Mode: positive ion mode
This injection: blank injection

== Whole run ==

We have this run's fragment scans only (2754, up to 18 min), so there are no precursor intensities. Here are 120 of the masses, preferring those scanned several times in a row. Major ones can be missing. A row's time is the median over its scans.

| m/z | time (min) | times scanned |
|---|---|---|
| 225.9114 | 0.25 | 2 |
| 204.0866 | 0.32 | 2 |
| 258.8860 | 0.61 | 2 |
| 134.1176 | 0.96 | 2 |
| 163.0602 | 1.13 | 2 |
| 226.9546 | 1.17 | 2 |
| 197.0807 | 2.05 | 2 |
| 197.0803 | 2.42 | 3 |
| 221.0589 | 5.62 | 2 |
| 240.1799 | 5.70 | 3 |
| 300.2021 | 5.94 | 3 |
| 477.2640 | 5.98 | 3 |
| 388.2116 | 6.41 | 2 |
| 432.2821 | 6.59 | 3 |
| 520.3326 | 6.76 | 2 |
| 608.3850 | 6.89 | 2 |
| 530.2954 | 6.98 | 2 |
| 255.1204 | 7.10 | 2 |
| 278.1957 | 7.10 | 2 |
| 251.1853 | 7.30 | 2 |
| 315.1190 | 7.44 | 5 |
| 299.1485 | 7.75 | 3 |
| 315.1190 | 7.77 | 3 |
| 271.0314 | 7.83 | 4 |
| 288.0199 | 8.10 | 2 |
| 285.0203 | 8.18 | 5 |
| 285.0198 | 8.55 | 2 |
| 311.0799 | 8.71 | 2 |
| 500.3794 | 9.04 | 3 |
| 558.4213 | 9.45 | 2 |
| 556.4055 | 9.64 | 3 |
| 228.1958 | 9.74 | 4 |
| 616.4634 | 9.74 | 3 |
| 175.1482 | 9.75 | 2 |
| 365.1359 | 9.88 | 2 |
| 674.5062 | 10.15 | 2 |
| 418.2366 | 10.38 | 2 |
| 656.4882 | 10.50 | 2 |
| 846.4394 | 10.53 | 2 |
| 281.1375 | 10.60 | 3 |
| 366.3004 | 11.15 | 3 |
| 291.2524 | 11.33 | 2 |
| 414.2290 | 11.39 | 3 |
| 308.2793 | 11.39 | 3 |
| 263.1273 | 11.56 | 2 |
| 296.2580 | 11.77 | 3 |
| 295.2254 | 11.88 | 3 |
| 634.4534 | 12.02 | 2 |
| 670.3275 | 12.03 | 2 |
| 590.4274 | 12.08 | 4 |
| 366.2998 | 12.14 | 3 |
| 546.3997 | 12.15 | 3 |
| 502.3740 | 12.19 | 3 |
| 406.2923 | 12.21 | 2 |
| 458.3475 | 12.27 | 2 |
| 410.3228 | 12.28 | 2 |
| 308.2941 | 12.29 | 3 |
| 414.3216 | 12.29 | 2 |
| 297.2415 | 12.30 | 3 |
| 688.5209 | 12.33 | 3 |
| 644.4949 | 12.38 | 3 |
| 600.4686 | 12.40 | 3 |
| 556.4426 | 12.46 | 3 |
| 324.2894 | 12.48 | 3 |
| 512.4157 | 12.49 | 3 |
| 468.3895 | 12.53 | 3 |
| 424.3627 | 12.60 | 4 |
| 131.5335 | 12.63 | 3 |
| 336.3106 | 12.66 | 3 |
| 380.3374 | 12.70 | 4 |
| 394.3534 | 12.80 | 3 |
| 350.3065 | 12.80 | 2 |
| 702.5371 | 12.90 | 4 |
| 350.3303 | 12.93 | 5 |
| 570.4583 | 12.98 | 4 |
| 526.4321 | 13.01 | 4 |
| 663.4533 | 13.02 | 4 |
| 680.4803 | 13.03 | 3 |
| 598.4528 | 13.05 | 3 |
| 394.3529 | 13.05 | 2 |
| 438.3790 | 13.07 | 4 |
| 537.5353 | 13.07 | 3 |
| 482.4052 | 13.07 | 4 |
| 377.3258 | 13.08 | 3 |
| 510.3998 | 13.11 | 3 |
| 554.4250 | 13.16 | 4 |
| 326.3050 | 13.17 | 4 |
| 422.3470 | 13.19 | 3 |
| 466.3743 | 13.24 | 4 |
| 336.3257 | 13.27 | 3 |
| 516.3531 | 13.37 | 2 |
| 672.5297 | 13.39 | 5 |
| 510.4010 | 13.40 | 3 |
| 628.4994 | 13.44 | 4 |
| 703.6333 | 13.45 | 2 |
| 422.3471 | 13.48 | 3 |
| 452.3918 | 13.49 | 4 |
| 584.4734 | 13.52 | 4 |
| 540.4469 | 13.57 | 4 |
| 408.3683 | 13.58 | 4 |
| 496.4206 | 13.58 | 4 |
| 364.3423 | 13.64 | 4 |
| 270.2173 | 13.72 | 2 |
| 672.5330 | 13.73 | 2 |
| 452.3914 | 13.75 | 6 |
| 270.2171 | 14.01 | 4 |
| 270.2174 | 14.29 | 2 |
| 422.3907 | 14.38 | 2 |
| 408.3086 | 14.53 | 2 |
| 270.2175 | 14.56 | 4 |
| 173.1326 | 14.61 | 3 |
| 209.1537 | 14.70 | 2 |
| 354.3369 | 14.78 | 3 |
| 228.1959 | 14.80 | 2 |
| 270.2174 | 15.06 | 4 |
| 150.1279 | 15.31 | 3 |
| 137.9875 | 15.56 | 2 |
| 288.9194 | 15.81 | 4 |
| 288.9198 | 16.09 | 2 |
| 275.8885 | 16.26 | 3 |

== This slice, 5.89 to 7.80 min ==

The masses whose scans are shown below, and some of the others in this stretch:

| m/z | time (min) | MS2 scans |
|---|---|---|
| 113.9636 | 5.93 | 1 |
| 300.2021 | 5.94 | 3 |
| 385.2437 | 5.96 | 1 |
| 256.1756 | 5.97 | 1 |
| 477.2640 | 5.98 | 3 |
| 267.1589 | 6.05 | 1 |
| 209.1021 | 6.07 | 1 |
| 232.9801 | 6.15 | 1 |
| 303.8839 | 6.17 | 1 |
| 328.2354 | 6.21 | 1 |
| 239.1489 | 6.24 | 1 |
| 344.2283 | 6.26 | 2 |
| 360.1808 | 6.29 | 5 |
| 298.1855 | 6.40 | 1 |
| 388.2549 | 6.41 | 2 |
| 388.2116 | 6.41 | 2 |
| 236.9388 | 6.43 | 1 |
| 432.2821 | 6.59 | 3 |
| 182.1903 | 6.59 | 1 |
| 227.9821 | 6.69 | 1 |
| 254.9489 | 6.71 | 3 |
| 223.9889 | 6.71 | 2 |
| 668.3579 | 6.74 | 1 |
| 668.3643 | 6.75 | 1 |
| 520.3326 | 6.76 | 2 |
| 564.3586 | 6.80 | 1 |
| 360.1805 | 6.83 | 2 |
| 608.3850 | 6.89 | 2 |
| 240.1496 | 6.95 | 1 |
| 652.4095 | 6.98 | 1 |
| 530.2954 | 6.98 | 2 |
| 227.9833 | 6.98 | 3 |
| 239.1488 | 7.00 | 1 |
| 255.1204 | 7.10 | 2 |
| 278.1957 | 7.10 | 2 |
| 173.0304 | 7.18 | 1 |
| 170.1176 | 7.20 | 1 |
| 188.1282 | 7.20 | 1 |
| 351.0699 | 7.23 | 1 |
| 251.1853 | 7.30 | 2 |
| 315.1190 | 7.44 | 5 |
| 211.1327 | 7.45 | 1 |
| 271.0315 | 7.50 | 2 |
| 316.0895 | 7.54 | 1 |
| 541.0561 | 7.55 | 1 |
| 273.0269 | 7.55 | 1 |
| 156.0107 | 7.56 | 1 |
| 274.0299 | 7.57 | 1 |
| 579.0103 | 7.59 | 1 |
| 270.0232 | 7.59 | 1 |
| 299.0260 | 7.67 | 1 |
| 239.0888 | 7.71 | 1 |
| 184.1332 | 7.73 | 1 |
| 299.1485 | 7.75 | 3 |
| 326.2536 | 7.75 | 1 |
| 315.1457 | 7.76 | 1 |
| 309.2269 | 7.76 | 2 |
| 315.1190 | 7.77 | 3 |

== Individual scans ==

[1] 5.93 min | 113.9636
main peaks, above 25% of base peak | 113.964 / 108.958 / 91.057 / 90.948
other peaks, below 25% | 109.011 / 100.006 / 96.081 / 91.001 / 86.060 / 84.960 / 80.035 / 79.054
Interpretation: Formula: undetermined. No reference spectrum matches.

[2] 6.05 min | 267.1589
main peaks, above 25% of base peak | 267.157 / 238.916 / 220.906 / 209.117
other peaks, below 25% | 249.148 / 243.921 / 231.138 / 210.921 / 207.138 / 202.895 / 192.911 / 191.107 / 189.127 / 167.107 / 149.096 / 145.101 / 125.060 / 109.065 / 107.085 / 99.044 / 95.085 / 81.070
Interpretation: Composition C15H23O4+; not identified further. Much of the strong signal is not assigned to this ion.

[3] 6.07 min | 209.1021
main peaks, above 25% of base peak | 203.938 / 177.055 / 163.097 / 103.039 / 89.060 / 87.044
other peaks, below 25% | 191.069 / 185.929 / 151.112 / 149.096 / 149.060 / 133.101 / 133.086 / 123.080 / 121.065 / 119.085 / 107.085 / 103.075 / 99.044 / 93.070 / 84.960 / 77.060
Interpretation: Tentative composition C8H17O6+. (p = 0.89).
Peak formulas, by exact mass:
- 77.060 C3H9O2+ loss of C5H8O4
- 87.044 C4H7O2+ loss of C4H10O4
- 89.060 C4H9O2+ loss of C4H8O4
- 93.070 C7H9+
- 99.044 C5H7O2+
- 103.039 C4H7O3+ loss of C4H10O3
- 103.075 C5H11O2+ loss of C3H6O4
- 133.086 C6H13O3+ loss of C2H4O3
- 163.097 C7H15O4+ loss of CH2O2

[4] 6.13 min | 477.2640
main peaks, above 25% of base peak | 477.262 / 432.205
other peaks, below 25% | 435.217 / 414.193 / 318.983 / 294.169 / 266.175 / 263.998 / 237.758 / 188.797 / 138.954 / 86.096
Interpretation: Neutral losses: C2H7N to 432.205. Formula: undetermined. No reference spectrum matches.

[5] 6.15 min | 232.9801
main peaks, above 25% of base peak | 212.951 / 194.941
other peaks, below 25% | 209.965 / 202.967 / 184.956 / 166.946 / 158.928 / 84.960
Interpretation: Likely inorganic or metal-containing ion. (p = 0.80)

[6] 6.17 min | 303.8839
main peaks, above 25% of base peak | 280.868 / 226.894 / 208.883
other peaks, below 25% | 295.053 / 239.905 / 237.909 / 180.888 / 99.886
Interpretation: Likely inorganic or metal-containing ion. (p = 0.80)

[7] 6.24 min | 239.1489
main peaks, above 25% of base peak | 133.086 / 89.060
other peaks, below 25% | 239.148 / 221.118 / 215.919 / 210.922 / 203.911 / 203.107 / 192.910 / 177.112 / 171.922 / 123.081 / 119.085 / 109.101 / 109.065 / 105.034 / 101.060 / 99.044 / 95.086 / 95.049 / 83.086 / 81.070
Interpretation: Likely pentaethylene glycol, OCCOCCOCCOCCOCCO (C10H22O6, [M+H]+). (p = 0.75). Class: Organooxygen compounds.
Chance of each structure for C10H22O6 [M+H]+:
- pentaethylene glycol, OCCOCCOCCOCCOCCO, p=75%
- other, p=25%
Peak formulas, by exact mass:
- 81.070 C6H9+
- 89.060 C4H9O2+ loss of C6H14O4
- 95.049 C6H7O+
- 95.086 C7H11+
- 101.060 C5H9O2+
- 105.034 C7H5O+
- 109.065 C7H9O+
- 123.081 C8H11O+
- 133.086 C6H13O3+ loss of C4H10O3
- 239.148 precursor

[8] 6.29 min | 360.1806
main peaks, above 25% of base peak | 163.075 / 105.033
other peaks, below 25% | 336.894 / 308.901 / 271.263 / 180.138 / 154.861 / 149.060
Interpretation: Tentative composition C20H26NO5+. (p = 0.63).
Chance of each structure for C20H22O5 [M+NH4]+:
- Di(propylene glycol) dibenzoate, CC(COCC(C)OC(=O)c1ccccc1)OC(=O)c1ccccc1, p=29%
- 2-(2-benzoyloxypropoxy)propyl benzoate, CC(COC(=O)c1ccccc1)OCC(C)OC(=O)c1ccccc1, p=19%
- 2-(1-benzoyloxypropan-2-yloxy)propyl benzoate, CC(COC(=O)c1ccccc1)OC(C)COC(=O)c1ccccc1, p=6%
- 3-(3-benzoyloxypropoxy)propyl benzoate, O=C(OCCCOCCCOC(=O)c1ccccc1)c1ccccc1, p=4%
- other, p=42%
Peak formulas, by exact mass:
- 105.033 C7H5O+
- 149.060 C9H9O2+
- 163.075 C10H11O2+ loss of C10H15NO3

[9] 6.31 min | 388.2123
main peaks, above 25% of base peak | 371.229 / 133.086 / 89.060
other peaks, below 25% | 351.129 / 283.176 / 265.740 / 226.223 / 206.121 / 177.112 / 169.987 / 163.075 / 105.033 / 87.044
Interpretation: Tentative composition C22H30NO5+. (p = 0.64).
Peak formulas, by exact mass:
- 163.075 C10H11O2+

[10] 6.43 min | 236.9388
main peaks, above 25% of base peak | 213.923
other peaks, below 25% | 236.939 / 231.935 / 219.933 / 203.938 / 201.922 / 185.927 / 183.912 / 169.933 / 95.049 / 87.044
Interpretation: Likely inorganic or metal-containing ion. (p = 0.80)

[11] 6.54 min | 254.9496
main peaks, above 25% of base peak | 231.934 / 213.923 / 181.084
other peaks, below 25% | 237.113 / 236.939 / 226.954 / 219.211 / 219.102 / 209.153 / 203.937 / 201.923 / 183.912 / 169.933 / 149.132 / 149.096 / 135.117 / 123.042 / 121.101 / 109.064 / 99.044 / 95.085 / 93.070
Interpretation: Likely inorganic or metal-containing ion. (p = 0.80)

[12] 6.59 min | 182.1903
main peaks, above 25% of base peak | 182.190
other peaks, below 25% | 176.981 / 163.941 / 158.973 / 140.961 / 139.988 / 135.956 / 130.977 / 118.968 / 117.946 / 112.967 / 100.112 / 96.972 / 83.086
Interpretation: Composition C12H24N+; not identified further.

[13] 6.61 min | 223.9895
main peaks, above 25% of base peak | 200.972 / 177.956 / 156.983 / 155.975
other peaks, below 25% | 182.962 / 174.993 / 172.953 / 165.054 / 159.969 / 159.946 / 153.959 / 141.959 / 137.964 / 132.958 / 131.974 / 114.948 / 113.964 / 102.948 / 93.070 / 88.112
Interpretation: Likely inorganic or metal-containing ion. (p = 0.80)

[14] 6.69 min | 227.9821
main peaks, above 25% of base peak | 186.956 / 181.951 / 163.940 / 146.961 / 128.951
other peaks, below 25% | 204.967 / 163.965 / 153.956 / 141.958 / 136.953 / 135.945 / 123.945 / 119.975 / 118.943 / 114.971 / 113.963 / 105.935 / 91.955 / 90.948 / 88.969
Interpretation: Likely inorganic or metal-containing ion. (p = 0.80)

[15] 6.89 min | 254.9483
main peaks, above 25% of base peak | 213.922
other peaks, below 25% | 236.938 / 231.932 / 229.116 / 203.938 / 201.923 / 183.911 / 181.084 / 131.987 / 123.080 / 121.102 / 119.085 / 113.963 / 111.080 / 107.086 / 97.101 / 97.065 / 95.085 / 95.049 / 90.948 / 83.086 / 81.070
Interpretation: Likely inorganic or metal-containing ion. This scan alone may not settle the call. (p = 0.75)

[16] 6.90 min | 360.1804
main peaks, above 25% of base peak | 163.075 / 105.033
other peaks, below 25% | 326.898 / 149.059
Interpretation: Tentatively Di(propylene glycol) dibenzoate, CC(COCC(C)OC(=O)c1ccccc1)OC(=O)c1ccccc1 or a related isomer (C20H22O5, [M+NH4]+). (p = 0.67). Class: Benzene and substituted derivatives.
Chance of each structure for C20H22O5 [M+NH4]+:
- Di(propylene glycol) dibenzoate, CC(COCC(C)OC(=O)c1ccccc1)OC(=O)c1ccccc1, p=37%
- 2-(2-benzoyloxypropoxy)propyl benzoate, CC(COC(=O)c1ccccc1)OCC(C)OC(=O)c1ccccc1, p=16%
- 2-(1-benzoyloxypropan-2-yloxy)propyl benzoate, CC(COC(=O)c1ccccc1)OC(C)COC(=O)c1ccccc1, p=10%
- 3-(3-benzoyloxypropoxy)propyl benzoate, O=C(OCCCOCCCOC(=O)c1ccccc1)c1ccccc1, p=8%
- other, p=29%
Peak formulas, by exact mass:
- 105.033 C7H5O+
- 149.059 C9H9O2+
- 163.075 C10H11O2+ loss of C10H15NO3

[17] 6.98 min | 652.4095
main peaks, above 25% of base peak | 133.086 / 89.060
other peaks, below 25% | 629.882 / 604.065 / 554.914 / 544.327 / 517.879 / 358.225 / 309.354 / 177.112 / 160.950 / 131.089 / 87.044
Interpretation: Likely HO-PEG14-OH, OCCOCCOCCOCCOCCOCCOCCOCCOCCOCCOCCOCCOCCOCCO (C28H58O15, [M+NH4]+). (p = 0.84). Class: Organooxygen compounds.
Chance of each structure for C28H58O15 [M+NH4]+:
- HO-PEG14-OH, OCCOCCOCCOCCOCCOCCOCCOCCOCCOCCOCCOCCOCCOCCO, p=84%
- other, p=16%
Peak formulas, by exact mass:
- 87.044 C4H7O2+
- 89.060 C4H9O2+
- 133.086 C6H13O3+
- 177.112 C8H17O4+

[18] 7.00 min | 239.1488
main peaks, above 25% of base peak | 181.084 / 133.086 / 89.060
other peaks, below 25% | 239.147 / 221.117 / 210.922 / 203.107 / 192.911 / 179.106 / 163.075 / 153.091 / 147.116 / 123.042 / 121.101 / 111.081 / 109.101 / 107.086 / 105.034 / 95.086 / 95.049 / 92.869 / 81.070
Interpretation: Tentatively pentaethylene glycol, OCCOCCOCCOCCOCCO or a related isomer (C10H22O6, [M+H]+). (p = 0.65).
Chance of each structure for C10H22O6 [M+H]+:
- pentaethylene glycol, OCCOCCOCCOCCOCCO, p=43%
- other, p=57%
Peak formulas, by exact mass:
- 81.070 C6H9+
- 89.060 C4H9O2+ loss of C6H14O4
- 95.049 C6H7O+
- 95.086 C7H11+
- 105.034 C7H5O+
- 107.086 C8H11+
- 109.101 C8H13+
- 111.081 C7H11O+
- 133.086 C6H13O3+ loss of C4H10O3
- 153.091 C9H13O2+
- 239.147 precursor

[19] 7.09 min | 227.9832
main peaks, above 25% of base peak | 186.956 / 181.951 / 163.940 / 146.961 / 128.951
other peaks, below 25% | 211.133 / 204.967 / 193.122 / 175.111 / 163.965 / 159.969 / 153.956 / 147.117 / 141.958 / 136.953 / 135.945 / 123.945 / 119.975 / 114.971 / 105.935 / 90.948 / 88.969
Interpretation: Likely inorganic or metal-containing ion. (p = 0.80)

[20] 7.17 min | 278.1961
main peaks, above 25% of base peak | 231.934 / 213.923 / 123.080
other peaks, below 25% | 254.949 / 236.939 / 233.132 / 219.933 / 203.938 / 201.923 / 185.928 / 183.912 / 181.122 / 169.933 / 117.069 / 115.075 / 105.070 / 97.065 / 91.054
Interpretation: Tentative composition C13H28NO5+. This ion alone may not settle the call. Much of the strong signal is not assigned to this ion.

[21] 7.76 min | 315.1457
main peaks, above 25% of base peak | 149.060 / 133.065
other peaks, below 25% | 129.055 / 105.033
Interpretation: Formula candidates: C16H19N4O3+, score 0.35. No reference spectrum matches.

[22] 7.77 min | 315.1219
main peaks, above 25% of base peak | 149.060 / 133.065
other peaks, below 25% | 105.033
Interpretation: Likely Diethylene glycol dibenzoate, O=C(OCCOCCOC(=O)c1ccccc1)c1ccccc1 (C18H18O5, [M+H]+). (p = 0.81).
Chance of each structure for C18H18O5 [M+H]+:
- Diethylene glycol dibenzoate, O=C(OCCOCCOC(=O)c1ccccc1)c1ccccc1, p=81%
- other, p=19%
Peak formulas, by exact mass:
- 105.033 C7H5O+ benzoyl
- 133.065 C9H9O+ loss of C9H10O4
- 149.060 C9H9O2+ loss of C9H10O3

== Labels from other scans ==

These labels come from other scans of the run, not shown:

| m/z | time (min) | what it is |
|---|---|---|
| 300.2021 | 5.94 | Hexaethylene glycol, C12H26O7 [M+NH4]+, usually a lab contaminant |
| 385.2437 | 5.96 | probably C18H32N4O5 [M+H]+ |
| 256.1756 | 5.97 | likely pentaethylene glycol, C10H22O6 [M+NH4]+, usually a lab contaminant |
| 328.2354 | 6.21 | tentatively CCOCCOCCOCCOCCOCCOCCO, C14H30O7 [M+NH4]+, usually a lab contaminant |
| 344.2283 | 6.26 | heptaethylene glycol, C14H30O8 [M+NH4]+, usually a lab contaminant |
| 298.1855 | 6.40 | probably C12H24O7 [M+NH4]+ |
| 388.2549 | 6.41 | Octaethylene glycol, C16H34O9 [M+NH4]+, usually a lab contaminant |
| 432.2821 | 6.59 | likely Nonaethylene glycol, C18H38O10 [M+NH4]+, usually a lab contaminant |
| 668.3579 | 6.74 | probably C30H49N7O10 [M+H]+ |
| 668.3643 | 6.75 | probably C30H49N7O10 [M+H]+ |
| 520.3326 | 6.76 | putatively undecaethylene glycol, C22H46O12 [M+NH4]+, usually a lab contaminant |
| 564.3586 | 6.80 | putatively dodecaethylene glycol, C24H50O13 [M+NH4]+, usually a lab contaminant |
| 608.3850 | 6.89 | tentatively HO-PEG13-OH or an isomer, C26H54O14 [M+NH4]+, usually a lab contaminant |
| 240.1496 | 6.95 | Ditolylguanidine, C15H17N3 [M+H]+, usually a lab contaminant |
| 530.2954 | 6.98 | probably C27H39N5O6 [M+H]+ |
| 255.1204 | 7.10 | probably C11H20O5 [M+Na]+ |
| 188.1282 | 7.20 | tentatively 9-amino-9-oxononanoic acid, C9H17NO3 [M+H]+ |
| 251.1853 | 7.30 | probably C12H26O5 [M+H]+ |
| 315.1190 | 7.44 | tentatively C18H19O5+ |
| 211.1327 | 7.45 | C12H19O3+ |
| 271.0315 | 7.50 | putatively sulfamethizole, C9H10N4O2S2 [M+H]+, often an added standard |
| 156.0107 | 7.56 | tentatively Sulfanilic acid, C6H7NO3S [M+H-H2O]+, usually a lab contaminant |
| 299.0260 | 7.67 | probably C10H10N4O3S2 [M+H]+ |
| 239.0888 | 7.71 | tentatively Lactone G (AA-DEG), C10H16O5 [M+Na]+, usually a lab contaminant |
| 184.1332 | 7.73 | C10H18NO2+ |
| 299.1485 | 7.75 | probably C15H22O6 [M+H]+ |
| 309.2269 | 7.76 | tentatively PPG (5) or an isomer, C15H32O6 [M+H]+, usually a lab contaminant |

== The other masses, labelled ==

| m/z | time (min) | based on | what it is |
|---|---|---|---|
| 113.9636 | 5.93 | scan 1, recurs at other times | no label (perhaps background, or a peak's tail) |
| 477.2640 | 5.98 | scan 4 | no label |
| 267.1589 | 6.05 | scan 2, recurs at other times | probably C15H23O4+ (the spectrum may be mixed) (perhaps background, or a peak's tail) |
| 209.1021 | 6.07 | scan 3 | tentatively C8H17O6+ |
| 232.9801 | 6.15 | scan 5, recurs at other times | probably an inorganic or metal-containing ion (perhaps background, or a peak's tail) |
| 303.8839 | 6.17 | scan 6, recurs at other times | probably an inorganic or metal-containing ion (perhaps background, or a peak's tail) |
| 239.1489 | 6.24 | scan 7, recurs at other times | likely pentaethylene glycol, C10H22O6 [M+H]+, usually a lab contaminant (perhaps background, or a peak's tail) |
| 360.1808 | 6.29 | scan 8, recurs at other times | tentatively C20H26NO5+ (perhaps background, or a peak's tail) |
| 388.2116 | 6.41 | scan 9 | tentatively C22H30NO5+ |
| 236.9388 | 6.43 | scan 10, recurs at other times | probably an inorganic or metal-containing ion (perhaps background, or a peak's tail) |
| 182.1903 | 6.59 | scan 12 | probably C12H24N+ |
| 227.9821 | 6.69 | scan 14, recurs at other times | probably an inorganic or metal-containing ion (perhaps background, or a peak's tail) |
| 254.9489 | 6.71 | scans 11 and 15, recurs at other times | probably an inorganic or metal-containing ion (perhaps background, or a peak's tail) |
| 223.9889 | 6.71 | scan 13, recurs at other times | probably an inorganic or metal-containing ion (perhaps background, or a peak's tail) |
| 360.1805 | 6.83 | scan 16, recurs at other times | tentatively Di(propylene glycol) dibenzoate or an isomer, C20H22O5 [M+NH4]+, usually a lab contaminant (perhaps background, or a peak's tail) |
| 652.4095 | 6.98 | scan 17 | likely HO-PEG14-OH, C28H58O15 [M+NH4]+, usually a lab contaminant |
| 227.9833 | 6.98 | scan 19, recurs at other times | probably an inorganic or metal-containing ion (perhaps background, or a peak's tail) |
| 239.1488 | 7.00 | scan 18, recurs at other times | tentatively pentaethylene glycol or an isomer, C10H22O6 [M+H]+, usually a lab contaminant (perhaps background, or a peak's tail) |
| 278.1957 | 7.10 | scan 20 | tentatively C13H28NO5+ (the spectrum may be mixed) |
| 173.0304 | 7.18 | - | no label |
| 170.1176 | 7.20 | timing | probably [M+H-H2O]+ of the molecule that gives 188.1282 (tentatively 9-amino-9-oxononanoic acid) |
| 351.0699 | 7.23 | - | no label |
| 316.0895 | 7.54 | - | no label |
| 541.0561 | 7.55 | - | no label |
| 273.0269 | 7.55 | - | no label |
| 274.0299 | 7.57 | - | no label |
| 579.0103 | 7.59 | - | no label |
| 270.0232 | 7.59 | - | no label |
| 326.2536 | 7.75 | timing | probably [M+NH4]+ of the molecule that gives 309.2269 (tentatively PPG (5) or an isomer), usually a lab contaminant |
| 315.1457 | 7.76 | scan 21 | no label |
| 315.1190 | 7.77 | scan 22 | likely Diethylene glycol dibenzoate, C18H18O5 [M+H]+, usually a lab contaminant |

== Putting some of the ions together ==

- At 7.20 min, 2 masses probably come from one molecule, tentatively 9-amino-9-oxononanoic acid (C9H17NO3): 188.1282 [M+H]+ and 170.1176 [M+H-H2O]+.
- At 7.76 min, 2 masses probably come from one molecule, tentatively PPG (5) or an isomer (C15H32O6), usually a lab contaminant: 309.2269 [M+H]+ and 326.2536 [M+NH4]+.